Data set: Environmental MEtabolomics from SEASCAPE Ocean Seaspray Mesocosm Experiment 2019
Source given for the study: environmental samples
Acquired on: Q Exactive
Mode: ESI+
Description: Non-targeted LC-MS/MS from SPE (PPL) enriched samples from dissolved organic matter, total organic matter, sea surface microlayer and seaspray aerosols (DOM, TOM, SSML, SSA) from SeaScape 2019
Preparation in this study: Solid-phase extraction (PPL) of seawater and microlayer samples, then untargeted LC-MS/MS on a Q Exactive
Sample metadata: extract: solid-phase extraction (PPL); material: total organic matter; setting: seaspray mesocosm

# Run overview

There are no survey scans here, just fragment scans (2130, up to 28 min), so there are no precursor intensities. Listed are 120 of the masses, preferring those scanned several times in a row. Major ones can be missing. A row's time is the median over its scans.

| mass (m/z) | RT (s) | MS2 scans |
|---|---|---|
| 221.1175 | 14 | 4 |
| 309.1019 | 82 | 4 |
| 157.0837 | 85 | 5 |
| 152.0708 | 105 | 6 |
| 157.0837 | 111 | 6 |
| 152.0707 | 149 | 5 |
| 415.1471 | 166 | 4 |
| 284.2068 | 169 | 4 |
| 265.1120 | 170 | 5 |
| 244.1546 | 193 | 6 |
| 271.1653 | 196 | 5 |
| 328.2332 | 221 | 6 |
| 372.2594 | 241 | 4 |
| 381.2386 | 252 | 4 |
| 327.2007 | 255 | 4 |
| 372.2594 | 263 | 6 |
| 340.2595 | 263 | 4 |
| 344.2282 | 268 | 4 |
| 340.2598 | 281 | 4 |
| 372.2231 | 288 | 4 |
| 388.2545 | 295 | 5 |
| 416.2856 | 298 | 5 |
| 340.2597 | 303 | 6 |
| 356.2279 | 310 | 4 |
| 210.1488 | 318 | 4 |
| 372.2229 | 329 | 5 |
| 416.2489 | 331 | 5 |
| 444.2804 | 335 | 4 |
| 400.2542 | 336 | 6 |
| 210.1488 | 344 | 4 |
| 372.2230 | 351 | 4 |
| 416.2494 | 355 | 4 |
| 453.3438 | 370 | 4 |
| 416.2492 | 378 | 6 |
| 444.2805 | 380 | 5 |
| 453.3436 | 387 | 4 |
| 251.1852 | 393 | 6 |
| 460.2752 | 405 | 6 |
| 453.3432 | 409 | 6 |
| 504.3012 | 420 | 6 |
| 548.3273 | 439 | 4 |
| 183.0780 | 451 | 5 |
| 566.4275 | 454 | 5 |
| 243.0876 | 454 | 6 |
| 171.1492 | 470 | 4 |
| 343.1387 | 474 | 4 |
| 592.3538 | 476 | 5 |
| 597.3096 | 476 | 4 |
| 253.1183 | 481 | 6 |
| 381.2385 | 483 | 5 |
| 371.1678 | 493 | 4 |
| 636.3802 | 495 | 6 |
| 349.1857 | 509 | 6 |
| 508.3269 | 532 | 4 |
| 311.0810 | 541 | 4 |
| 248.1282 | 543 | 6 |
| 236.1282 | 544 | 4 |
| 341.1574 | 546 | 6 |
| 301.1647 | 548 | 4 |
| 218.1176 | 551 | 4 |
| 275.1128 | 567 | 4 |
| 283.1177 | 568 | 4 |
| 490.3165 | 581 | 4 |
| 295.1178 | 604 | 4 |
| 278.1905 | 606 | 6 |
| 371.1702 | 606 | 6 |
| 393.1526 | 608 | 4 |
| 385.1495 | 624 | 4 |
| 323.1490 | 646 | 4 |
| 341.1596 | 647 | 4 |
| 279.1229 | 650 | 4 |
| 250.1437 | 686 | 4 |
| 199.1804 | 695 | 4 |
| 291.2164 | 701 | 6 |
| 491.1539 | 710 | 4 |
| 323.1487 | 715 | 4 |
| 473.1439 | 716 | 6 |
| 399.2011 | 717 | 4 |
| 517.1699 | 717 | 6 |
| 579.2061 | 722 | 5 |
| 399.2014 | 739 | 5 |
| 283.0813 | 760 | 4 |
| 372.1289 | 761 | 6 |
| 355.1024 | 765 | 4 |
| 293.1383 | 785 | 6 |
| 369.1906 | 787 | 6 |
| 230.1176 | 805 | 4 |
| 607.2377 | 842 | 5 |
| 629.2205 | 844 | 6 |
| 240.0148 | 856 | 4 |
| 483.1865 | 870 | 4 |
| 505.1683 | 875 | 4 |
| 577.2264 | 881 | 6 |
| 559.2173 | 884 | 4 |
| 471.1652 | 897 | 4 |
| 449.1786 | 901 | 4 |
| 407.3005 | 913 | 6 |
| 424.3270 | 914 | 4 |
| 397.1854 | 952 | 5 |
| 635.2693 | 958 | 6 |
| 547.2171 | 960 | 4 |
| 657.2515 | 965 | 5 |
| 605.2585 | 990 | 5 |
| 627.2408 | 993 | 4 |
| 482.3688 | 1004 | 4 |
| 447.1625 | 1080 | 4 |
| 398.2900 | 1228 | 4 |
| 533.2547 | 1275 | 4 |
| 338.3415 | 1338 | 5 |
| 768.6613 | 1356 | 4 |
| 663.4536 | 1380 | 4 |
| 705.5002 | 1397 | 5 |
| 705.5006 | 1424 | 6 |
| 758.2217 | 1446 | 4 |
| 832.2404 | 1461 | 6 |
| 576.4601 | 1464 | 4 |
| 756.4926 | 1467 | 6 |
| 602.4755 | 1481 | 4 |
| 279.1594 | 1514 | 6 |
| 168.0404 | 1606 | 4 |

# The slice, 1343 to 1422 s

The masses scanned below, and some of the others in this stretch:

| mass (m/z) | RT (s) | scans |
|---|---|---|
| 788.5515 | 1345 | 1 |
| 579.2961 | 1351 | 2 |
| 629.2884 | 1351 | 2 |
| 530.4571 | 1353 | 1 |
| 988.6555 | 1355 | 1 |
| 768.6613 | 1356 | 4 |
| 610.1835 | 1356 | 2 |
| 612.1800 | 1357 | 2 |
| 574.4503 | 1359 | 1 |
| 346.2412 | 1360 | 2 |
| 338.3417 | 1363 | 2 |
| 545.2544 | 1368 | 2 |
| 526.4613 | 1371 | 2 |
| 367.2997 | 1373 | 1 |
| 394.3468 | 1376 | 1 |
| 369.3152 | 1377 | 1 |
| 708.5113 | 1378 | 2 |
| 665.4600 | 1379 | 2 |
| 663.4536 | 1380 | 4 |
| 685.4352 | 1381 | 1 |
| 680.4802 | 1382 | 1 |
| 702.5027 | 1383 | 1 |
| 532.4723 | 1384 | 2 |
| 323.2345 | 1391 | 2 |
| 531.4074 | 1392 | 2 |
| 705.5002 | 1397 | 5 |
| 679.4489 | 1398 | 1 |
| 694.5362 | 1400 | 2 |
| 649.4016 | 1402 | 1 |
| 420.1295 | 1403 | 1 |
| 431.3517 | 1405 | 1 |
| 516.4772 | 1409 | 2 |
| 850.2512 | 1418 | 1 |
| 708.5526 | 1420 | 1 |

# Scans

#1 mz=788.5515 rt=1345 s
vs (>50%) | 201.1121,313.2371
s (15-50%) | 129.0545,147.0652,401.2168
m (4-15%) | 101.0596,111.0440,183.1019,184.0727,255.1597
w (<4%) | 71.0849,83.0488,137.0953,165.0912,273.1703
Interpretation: Likely formula C42H74O12 ([M+NH4]+, ion C42H78NO12+).
Assigned peaks:
401.2168 C20H33O8+
313.2371 C18H33O4+
255.1597 C14H23O4+
201.1121 C10H17O4+
183.1019 C10H15O3+
147.0652 C6H11O4+
129.0545 C6H9O3+
111.0440 C6H7O2+
101.0596 C5H9O2+

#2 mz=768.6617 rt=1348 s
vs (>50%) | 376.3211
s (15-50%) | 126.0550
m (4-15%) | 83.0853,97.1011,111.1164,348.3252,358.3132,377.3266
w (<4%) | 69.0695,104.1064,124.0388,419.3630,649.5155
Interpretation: Ion formula probably C48H86N3O4+.
Assigned peaks:
376.3211 C24H42NO2+
348.3252 C23H42NO+
126.0550 C6H8NO2+
111.1164 C8H15+
97.1011 C7H13+
83.0853 C6H11+

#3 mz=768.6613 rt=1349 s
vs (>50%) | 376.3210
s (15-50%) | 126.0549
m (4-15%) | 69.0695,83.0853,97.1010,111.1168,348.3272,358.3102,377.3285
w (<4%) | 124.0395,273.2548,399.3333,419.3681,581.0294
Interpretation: Ion formula probably C48H86N3O4+.
Assigned peaks:
376.3210 C24H42NO2+
358.3102 C24H40NO+
126.0549 C6H8NO2+
111.1168 C8H15+
97.1010 C7H13+
83.0853 C6H11+
69.0695 C5H9+

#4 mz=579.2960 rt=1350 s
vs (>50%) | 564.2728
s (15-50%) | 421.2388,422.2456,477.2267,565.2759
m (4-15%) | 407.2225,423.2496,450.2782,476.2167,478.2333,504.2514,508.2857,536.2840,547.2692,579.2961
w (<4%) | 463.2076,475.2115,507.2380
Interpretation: Likely formula C35H38N4O4 ([M+H]+, ion C35H39N4O4+).
Chance of each structure for C35H38N4O4 [M+H]+:
CCC1=C(C)C2=NC1=CC1=C(C)C3=C(O)CC(=C4NC(=C(C)C5=NC(=C2)C(C(C)=O)=C5C)C(C)C4CCC(=O)OC)C3=N1 (0.12)
CCC(O)=C1C2=NC(=C1C)C=C1NC(=C3CC(=O)C4=C(C)C(=CC5=NC(=C2)C(C)=C5CC)N=C34)C(CCC(=O)OC)C1C (0.06)
other (0.82)
Assigned peaks:
579.2961 precursor
564.2728 C34H36N4O4+•
547.2692 C34H35N4O3+ loss of CH4O
508.2857 C34H38NO3+ loss of CHN3O
450.2782 C32H36NO+
421.2388 C28H29N4+

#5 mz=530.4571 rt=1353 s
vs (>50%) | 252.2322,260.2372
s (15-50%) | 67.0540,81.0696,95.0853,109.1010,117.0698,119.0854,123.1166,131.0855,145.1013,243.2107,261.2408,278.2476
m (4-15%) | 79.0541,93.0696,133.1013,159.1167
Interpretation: Likely formula C34H59NO3 ([M+H]+, ion C34H60NO3+).
Assigned peaks:
278.2476 C18H32NO+
260.2372 C18H30N+
252.2322 C16H30NO+
243.2107 C18H27+
159.1167 C12H15+
145.1013 C11H13+
133.1013 C10H13+
131.0855 C10H11+
123.1166 C9H15+
119.0854 C9H11+
117.0698 C9H9+
109.1010 C8H13+
95.0853 C7H11+
93.0696 C7H9+
81.0696 C6H9+
79.0541 C6H7+
67.0540 C5H7+

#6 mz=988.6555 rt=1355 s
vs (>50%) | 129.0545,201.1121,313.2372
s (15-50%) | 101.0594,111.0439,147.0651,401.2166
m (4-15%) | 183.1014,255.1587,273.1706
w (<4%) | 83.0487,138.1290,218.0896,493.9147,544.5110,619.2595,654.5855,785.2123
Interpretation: Ion formula probably C52H94NO16+.
Assigned peaks:
401.2166 C20H33O8+
313.2372 C18H33O4+
255.1587 C14H23O4+
201.1121 C10H17O4+
183.1014 C10H15O3+
147.0651 C6H11O4+
129.0545 C6H9O3+
111.0439 C6H7O2+
101.0594 C5H9O2+

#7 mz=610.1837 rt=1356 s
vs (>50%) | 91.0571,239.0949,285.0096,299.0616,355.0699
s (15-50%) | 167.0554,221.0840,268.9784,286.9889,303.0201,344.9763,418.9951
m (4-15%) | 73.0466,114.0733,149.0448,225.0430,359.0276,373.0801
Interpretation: Likely siloxane background ion.

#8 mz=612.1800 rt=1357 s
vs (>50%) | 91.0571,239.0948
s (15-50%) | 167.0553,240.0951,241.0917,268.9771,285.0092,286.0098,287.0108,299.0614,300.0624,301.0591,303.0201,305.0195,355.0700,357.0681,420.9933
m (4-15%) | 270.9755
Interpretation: Likely siloxane background ion. This scan alone may not settle the call.

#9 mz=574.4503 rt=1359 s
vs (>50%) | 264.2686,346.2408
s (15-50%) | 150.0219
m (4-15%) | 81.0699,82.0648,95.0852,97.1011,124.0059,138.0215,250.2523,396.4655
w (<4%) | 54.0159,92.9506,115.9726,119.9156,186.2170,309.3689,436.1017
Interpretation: Likely formula C32H63NO5S ([M+H]+, ion C32H64NO5S+). Likely class: Fatty Acyls.
Chance of each structure for C32H63NO5S [M+H]+:
CCCCCCCCCCCCCC=CC(O)C(CS(=O)(=O)O)NC(=O)CCCCCCCCCCCCC (0.38)
other (0.62)
Assigned peaks:
346.2408 C18H36NO3S+
264.2686 C18H34N+
250.2523 C17H32N+
150.0219 C4H8NO3S+
138.0215 C3H8NO3S+
124.0059 C2H6NO3S+
97.1011 C7H13+
95.0852 C7H11+
82.0648 C5H8N+
81.0699 C6H9+

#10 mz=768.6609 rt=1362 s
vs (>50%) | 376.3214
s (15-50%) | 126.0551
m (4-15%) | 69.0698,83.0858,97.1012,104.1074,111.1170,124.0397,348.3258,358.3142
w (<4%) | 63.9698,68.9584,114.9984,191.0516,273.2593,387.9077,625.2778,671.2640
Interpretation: Fragments with one fitting formula: 126.0551 C6H8NO2+, 111.1170 C8H15+, 97.1012 C7H13+, 83.0858 C6H11+. No formula scored well. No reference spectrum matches.

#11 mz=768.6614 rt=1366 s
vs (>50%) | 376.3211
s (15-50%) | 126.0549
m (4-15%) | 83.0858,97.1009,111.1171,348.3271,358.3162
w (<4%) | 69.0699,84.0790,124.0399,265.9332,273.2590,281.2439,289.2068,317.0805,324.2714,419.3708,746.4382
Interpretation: Ion formula probably C48H86N3O4+.
Assigned peaks:
376.3211 C24H42NO2+
126.0549 C6H8NO2+
111.1171 C8H15+
97.1009 C7H13+
83.0858 C6H11+

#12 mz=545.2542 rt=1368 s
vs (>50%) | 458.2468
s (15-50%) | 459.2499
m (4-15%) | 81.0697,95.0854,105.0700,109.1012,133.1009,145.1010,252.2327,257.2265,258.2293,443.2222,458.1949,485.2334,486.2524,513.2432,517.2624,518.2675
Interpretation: Losses from the precursor: C2H4O2 to 485.2334. Fragments with one fitting formula: 145.1010 C11H13+, 133.1009 C10H13+, 109.1012 C8H13+, 105.0700 C8H9+, 95.0854 C7H11+, 81.0697 C6H9+. No formula scored well. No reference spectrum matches.

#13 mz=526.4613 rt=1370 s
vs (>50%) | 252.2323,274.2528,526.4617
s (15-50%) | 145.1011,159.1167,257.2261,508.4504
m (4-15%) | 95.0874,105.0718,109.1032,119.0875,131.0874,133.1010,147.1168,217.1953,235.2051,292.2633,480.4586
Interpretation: A weak lead: Cer 35:5;O2, C35H61NO3, [M+H-H2O]+.
Assigned peaks:
526.4617 precursor
508.4504 C35H58NO+ loss of H2O
292.2633 C19H34NO+
274.2528 C19H32N+
257.2261 C19H29+
252.2323 C16H30NO+
235.2051 C16H27O+
217.1953 C16H25+
159.1167 C12H15+
147.1168 C11H15+
145.1011 C11H13+
133.1010 C10H13+

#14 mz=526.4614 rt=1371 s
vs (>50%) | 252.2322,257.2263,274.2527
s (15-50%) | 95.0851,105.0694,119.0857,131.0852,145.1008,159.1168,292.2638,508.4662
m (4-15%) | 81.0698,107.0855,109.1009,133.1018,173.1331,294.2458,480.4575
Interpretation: A weak lead: Cer 35:5;O2, C35H61NO3, [M+H-H2O]+.
Assigned peaks:
480.4575 C34H58N+ loss of CH2O2
292.2638 C19H34NO+
274.2527 C19H32N+
257.2263 C19H29+
252.2322 C16H30NO+
173.1331 C13H17+
159.1168 C12H15+
145.1008 C11H13+
133.1018 C10H13+
131.0852 C10H11+
119.0857 C9H11+
109.1009 C8H13+
107.0855 C8H11+
105.0694 C8H9+
95.0851 C7H11+
81.0698 C6H9+

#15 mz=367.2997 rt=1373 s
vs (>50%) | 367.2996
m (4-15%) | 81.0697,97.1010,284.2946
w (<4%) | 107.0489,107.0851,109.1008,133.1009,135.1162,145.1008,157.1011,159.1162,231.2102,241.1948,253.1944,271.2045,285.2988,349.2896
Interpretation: Composition C26H39O+; not identified further.
Chance of each structure for C26H38O [M+H]+:
CC(C)C=CC(C)C1CCC2C3C=CC4=CC(=O)CCC4(C)C3CCC12C (0.22)
CC(C)C=CC(C)C1CCC2C3C(=O)C=C4C=CCCC4(C)C3CCC12C (in silico) (0.07)
other (0.71)
Assigned peaks:
367.2996 precursor
349.2896 C26H37+ loss of H2O
253.1944 C19H25+
241.1948 C18H25+
231.2102 C17H27+
159.1162 C12H15+
157.1011 C12H13+
145.1008 C11H13+
135.1162 C10H15+
133.1009 C10H13+
109.1008 C8H13+
107.0851 C8H11+
107.0489 C7H7O+
97.1010 C7H13+
81.0697 C6H9+

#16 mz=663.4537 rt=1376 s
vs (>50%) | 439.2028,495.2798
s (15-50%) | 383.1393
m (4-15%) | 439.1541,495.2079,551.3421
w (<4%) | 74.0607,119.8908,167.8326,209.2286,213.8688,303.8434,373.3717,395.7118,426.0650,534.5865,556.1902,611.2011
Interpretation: Composition C42H64O4P+; not identified further. This scan alone may not settle the call. Much of the strong signal is not assigned to this ion.

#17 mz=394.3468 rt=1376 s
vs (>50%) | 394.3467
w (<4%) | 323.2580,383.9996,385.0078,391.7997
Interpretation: Ion formula probably C28H44N+. Another ion of the same compound would help confirm this.

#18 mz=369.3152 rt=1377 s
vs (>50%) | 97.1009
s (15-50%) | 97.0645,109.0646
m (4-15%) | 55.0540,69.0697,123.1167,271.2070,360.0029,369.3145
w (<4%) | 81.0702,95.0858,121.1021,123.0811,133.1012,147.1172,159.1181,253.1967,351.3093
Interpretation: Composition C26H41O+; not identified further.
Assigned peaks:
369.3145 precursor
123.1167 C9H15+
109.0646 C7H9O+
97.1009 C7H13+
97.0645 C6H9O+
69.0697 C5H9+
55.0540 C4H7+

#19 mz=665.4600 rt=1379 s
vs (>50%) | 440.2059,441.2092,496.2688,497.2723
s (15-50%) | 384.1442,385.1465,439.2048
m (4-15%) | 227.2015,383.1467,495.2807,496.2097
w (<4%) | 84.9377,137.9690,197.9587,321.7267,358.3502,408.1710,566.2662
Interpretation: Composition C42H64O4P+; not identified further. What was isolated is the M+2 isotope of that ion.

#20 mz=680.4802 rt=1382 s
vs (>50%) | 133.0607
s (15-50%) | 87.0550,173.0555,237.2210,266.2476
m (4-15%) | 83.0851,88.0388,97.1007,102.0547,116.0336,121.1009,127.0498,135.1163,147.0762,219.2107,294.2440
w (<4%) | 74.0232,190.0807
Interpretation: Composition C42H67NO4P+; not identified further. Another ion of the same compound would help confirm this. Much of the strong signal is not assigned to this ion.

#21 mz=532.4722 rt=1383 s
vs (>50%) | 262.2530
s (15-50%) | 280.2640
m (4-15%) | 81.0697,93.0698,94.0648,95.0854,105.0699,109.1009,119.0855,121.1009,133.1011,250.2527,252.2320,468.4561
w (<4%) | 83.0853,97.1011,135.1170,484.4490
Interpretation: A weak lead: Cer 34:4;O2, C34H61NO3, [M+H]+.
Assigned peaks:
468.4561 C33H58N+ loss of CH2O2 + H2O
280.2640 C18H34NO+
262.2530 C18H32N+
252.2320 C16H30NO+
250.2527 C17H32N+
133.1011 C10H13+
121.1009 C9H13+
119.0855 C9H11+
109.1009 C8H13+
105.0699 C8H9+
95.0854 C7H11+
94.0648 C6H8N+
93.0698 C7H9+
81.0697 C6H9+

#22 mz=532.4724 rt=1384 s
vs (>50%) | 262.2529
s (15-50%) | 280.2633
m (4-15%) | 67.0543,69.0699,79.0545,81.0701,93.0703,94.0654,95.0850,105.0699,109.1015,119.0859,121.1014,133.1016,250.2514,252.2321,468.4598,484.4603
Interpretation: A weak lead: Cer 34:4;O2, C34H61NO3, [M+H]+.
Assigned peaks:
280.2633 C18H34NO+
262.2529 C18H32N+
252.2321 C16H30NO+
133.1016 C10H13+
121.1014 C9H13+
119.0859 C9H11+
109.1015 C8H13+
105.0699 C8H9+
95.0850 C7H11+
94.0654 C6H8N+
93.0703 C7H9+
81.0701 C6H9+
79.0545 C6H7+
69.0699 C5H9+
67.0543 C5H7+

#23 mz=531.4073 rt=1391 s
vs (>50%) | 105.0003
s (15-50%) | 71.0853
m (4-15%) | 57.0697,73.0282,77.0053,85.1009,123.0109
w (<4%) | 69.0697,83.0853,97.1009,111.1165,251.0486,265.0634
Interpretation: Likely CCCCCCCCCCCCOC(=O)CCSCCC(=O)OCCCCCCC(O)CCCCC or a close isomer (C30H58O5S, [M+H]+).
Assigned peaks:
123.0109 C3H7O3S+
105.0003 C3H5O2S+
85.1009 C6H13+
77.0053 C2H5OS+
73.0282 C3H5O2+
71.0853 C5H11+
57.0697 C4H9+

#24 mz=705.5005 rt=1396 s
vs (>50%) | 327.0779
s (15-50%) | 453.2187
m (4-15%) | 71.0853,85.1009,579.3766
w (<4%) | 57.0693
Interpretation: Ion formula probably C45H70O4P+.
Chance of each structure for C45H69O4P [M+H]+:
tris(2-nonylphenyl) phosphate, CCCCCCCCCc1ccccc1OP(=O)(Oc1ccccc1CCCCCCCCC)Oc1ccccc1CCCCCCCCC (0.09)
tris[2-(7-methyloctyl)phenyl] phosphate, CC(C)CCCCCCc1ccccc1OP(=O)(Oc1ccccc1CCCCCCC(C)C)Oc1ccccc1CCCCCCC(C)C (0.07)
tris(4-nonylphenyl) phosphate, CCCCCCCCCc1ccc(OP(=O)(Oc2ccc(CCCCCCCCC)cc2)Oc2ccc(CCCCCCCCC)cc2)cc1 (0.07)
CCCCCCC(C)(C)c1ccc(OP(=O)(Oc2ccc(C(C)(C)CCCCCC)cc2)Oc2ccc(C(C)(C)CCCCCC)cc2)cc1 (in silico) (0.04)
other (0.73)
Assigned peaks:
453.2187 C27H34O4P+
327.0779 C18H16O4P+
85.1009 C6H13+
71.0853 C5H11+

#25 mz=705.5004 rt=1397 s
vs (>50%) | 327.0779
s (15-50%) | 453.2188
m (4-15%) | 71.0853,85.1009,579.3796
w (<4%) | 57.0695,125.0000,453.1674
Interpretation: Ion formula probably C45H70O4P+. Likely class: Organic phosphoric acids and derivatives.
Chance of each structure for C45H69O4P [M+H]+:
tris(2-nonylphenyl) phosphate, CCCCCCCCCc1ccccc1OP(=O)(Oc1ccccc1CCCCCCCCC)Oc1ccccc1CCCCCCCCC (0.09)
tris[2-(7-methyloctyl)phenyl] phosphate, CC(C)CCCCCCc1ccccc1OP(=O)(Oc1ccccc1CCCCCCC(C)C)Oc1ccccc1CCCCCCC(C)C (0.07)
tris(4-nonylphenyl) phosphate, CCCCCCCCCc1ccc(OP(=O)(Oc2ccc(CCCCCCCCC)cc2)Oc2ccc(CCCCCCCCC)cc2)cc1 (0.07)
CCCCCCC(C)(C)c1ccc(OP(=O)(Oc2ccc(C(C)(C)CCCCCC)cc2)Oc2ccc(C(C)(C)CCCCCC)cc2)cc1 (in silico) (0.04)
other (0.73)
Assigned peaks:
453.2188 C27H34O4P+
327.0779 C18H16O4P+
85.1009 C6H13+
71.0853 C5H11+

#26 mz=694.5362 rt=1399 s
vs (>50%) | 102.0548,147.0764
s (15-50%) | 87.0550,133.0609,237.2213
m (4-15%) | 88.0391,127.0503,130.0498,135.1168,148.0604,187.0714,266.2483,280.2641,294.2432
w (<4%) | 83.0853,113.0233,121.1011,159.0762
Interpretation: Ion formula probably C39H72N3O7+. Another ion of the same compound would help confirm this.
Assigned peaks:
294.2432 C18H32NO2+
280.2641 C18H34NO+
266.2483 C17H32NO+
237.2213 C16H29O+
187.0714 C7H11N2O4+
148.0604 C5H10NO4+
147.0764 C5H11N2O3+
135.1168 C10H15+
133.0609 C4H9N2O3+
130.0498 C5H8NO3+
127.0503 C5H7N2O2+
102.0548 C4H8NO2+
88.0391 C3H6NO2+
87.0550 C3H7N2O+

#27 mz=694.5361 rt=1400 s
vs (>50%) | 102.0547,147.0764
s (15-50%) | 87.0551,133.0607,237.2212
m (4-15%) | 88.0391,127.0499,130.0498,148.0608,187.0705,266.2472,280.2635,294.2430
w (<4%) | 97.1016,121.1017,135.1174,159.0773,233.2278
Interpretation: Fragments with one fitting formula: 148.0608 C5H10NO4+, 147.0764 C5H11N2O3+, 130.0498 C5H8NO3+, 127.0499 C5H7N2O2+, 102.0547 C4H8NO2+, 88.0391 C3H6NO2+, 87.0551 C3H7N2O+. Tentative formulas, best first: C39H72N3O7+ 0.11. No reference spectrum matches.

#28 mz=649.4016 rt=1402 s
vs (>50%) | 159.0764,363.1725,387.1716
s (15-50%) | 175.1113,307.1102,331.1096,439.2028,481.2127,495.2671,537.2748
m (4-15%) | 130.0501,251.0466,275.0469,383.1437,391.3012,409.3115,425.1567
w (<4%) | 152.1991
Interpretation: Fragments with one fitting formula: 159.0764 C6H11N2O3+, 130.0501 C5H8NO3+. No formula scored well. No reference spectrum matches.

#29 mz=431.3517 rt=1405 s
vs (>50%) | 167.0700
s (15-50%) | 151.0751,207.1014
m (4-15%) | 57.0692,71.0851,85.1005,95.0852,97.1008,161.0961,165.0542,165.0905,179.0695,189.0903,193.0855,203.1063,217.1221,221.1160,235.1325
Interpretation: Likely formula C28H46O3 ([M+H]+, ion C28H47O3+).
Chance of each structure for C28H46O3 [M+H]+:
CC(=CCC1=C(O)C(C)=C(C)C(=O)C1=O)CCCC(C)CCCC(C)CCCC(C)C (0.25)
CC1=C(C)C2=C(CCC(C)(CCCC(C)CCCC(C)CCCC(C)C)O2)C(=O)C1=O (0.19)
2-hexadecyl-2,7,8-trimethyl-3,4-dihydrochromene-5,6-dione, CCCCCCCCCCCCCCCCC1(C)CCC2=C(O1)C(C)=C(C)C(=O)C2=O (0.03)
other (0.53)
Assigned peaks:
235.1325 C14H19O3+
217.1221 C14H17O2+
207.1014 C12H15O3+
203.1063 C13H15O2+
193.0855 C11H13O3+
189.0903 C12H13O2+
179.0695 C10H11O3+
167.0700 C9H11O3+
165.0905 C10H13O2+
165.0542 C9H9O3+
161.0961 C11H13O+
151.0751 C9H11O2+
97.1008 C7H13+
95.0852 C7H11+
85.1005 C6H13+
71.0851 C5H11+
57.0692 C4H9+

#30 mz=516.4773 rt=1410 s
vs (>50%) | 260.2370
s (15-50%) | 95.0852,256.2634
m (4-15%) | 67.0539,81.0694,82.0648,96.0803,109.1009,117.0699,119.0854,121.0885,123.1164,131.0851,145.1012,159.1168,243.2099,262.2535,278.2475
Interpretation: Likely the lipid Cer 34:3;O2 (C34H63NO3, [M+H-H2O]+).
Assigned peaks:
278.2475 C18H32NO+
262.2535 C18H32N+
260.2370 C18H30N+
256.2634 C16H34NO+
243.2099 C18H27+
159.1168 C12H15+
145.1012 C11H13+
131.0851 C10H11+
123.1164 C9H15+
119.0854 C9H11+
117.0699 C9H9+
109.1009 C8H13+
96.0803 C6H10N+
95.0852 C7H11+
82.0648 C5H8N+
81.0694 C6H9+
67.0539 C5H7+

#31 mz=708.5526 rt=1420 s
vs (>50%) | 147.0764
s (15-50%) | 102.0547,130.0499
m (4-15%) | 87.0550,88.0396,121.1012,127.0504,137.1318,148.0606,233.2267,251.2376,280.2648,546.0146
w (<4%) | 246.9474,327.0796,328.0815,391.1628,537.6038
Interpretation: Ion formula probably C40H74N3O7+. Another ion of the same compound would help confirm this.
Assigned peaks:
251.2376 C17H31O+
233.2267 C17H29+
148.0606 C5H10NO4+
147.0764 C5H11N2O3+
137.1318 C10H17+
130.0499 C5H8NO3+
127.0504 C5H7N2O2+
121.1012 C9H13+
102.0547 C4H8NO2+
88.0396 C3H6NO2+
87.0550 C3H7N2O+

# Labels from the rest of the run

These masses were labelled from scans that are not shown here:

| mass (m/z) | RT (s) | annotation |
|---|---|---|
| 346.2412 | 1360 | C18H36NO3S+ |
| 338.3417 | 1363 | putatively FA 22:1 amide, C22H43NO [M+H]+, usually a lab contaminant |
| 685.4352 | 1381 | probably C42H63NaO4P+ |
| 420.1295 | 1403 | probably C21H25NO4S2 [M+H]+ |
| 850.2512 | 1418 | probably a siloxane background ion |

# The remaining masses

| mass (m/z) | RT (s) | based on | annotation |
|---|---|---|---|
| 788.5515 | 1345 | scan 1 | probably C42H74O12 [M+NH4]+ |
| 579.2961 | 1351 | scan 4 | probably C35H38N4O4 [M+H]+ |
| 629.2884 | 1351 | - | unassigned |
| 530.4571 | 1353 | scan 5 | probably C34H59NO3 [M+H]+ |
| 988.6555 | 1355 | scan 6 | tentatively C52H94NO16+ |
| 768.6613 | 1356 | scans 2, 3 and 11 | tentatively C48H86N3O4+ |
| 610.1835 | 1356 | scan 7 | probably a siloxane background ion |
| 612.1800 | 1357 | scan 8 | probably a siloxane background ion |
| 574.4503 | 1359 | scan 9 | probably C32H63NO5S [M+H]+ |
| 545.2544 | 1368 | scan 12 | unassigned |
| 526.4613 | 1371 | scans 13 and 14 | tentatively Cer 35:5;O2, C35H61NO3 [M+H-H2O]+ |
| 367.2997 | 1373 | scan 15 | C26H39O+ |
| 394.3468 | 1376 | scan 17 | tentatively C28H44N+ |
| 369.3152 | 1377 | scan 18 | C26H41O+ |
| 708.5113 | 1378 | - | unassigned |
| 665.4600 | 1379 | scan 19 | perhaps an isotope peak of C42H64O4P+ |
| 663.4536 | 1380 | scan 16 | probably C42H64O4P+ (the spectrum may be mixed) |
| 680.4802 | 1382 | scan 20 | probably C42H67NO4P+ (the spectrum may be mixed) |
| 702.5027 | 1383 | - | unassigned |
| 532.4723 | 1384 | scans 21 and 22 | tentatively Cer 34:4;O2, C34H61NO3 [M+H]+ |
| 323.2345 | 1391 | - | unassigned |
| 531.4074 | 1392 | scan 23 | likely CCCCCCCCCCCCOC(=O)CCSCCC(=O)OCCCCCCC(O)CCCCC or an isomer, C30H58O5S [M+H]+, usually a lab contaminant |
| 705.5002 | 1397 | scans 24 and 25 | tentatively C45H70O4P+ |
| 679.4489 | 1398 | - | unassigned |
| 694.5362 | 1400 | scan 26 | tentatively C39H72N3O7+ |
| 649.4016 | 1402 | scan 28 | unassigned |
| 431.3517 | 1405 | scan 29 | probably C28H46O3 [M+H]+ |
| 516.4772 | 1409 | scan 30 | likely Cer 34:3;O2, C34H63NO3 [M+H-H2O]+ |
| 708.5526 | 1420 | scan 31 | tentatively C40H74N3O7+ |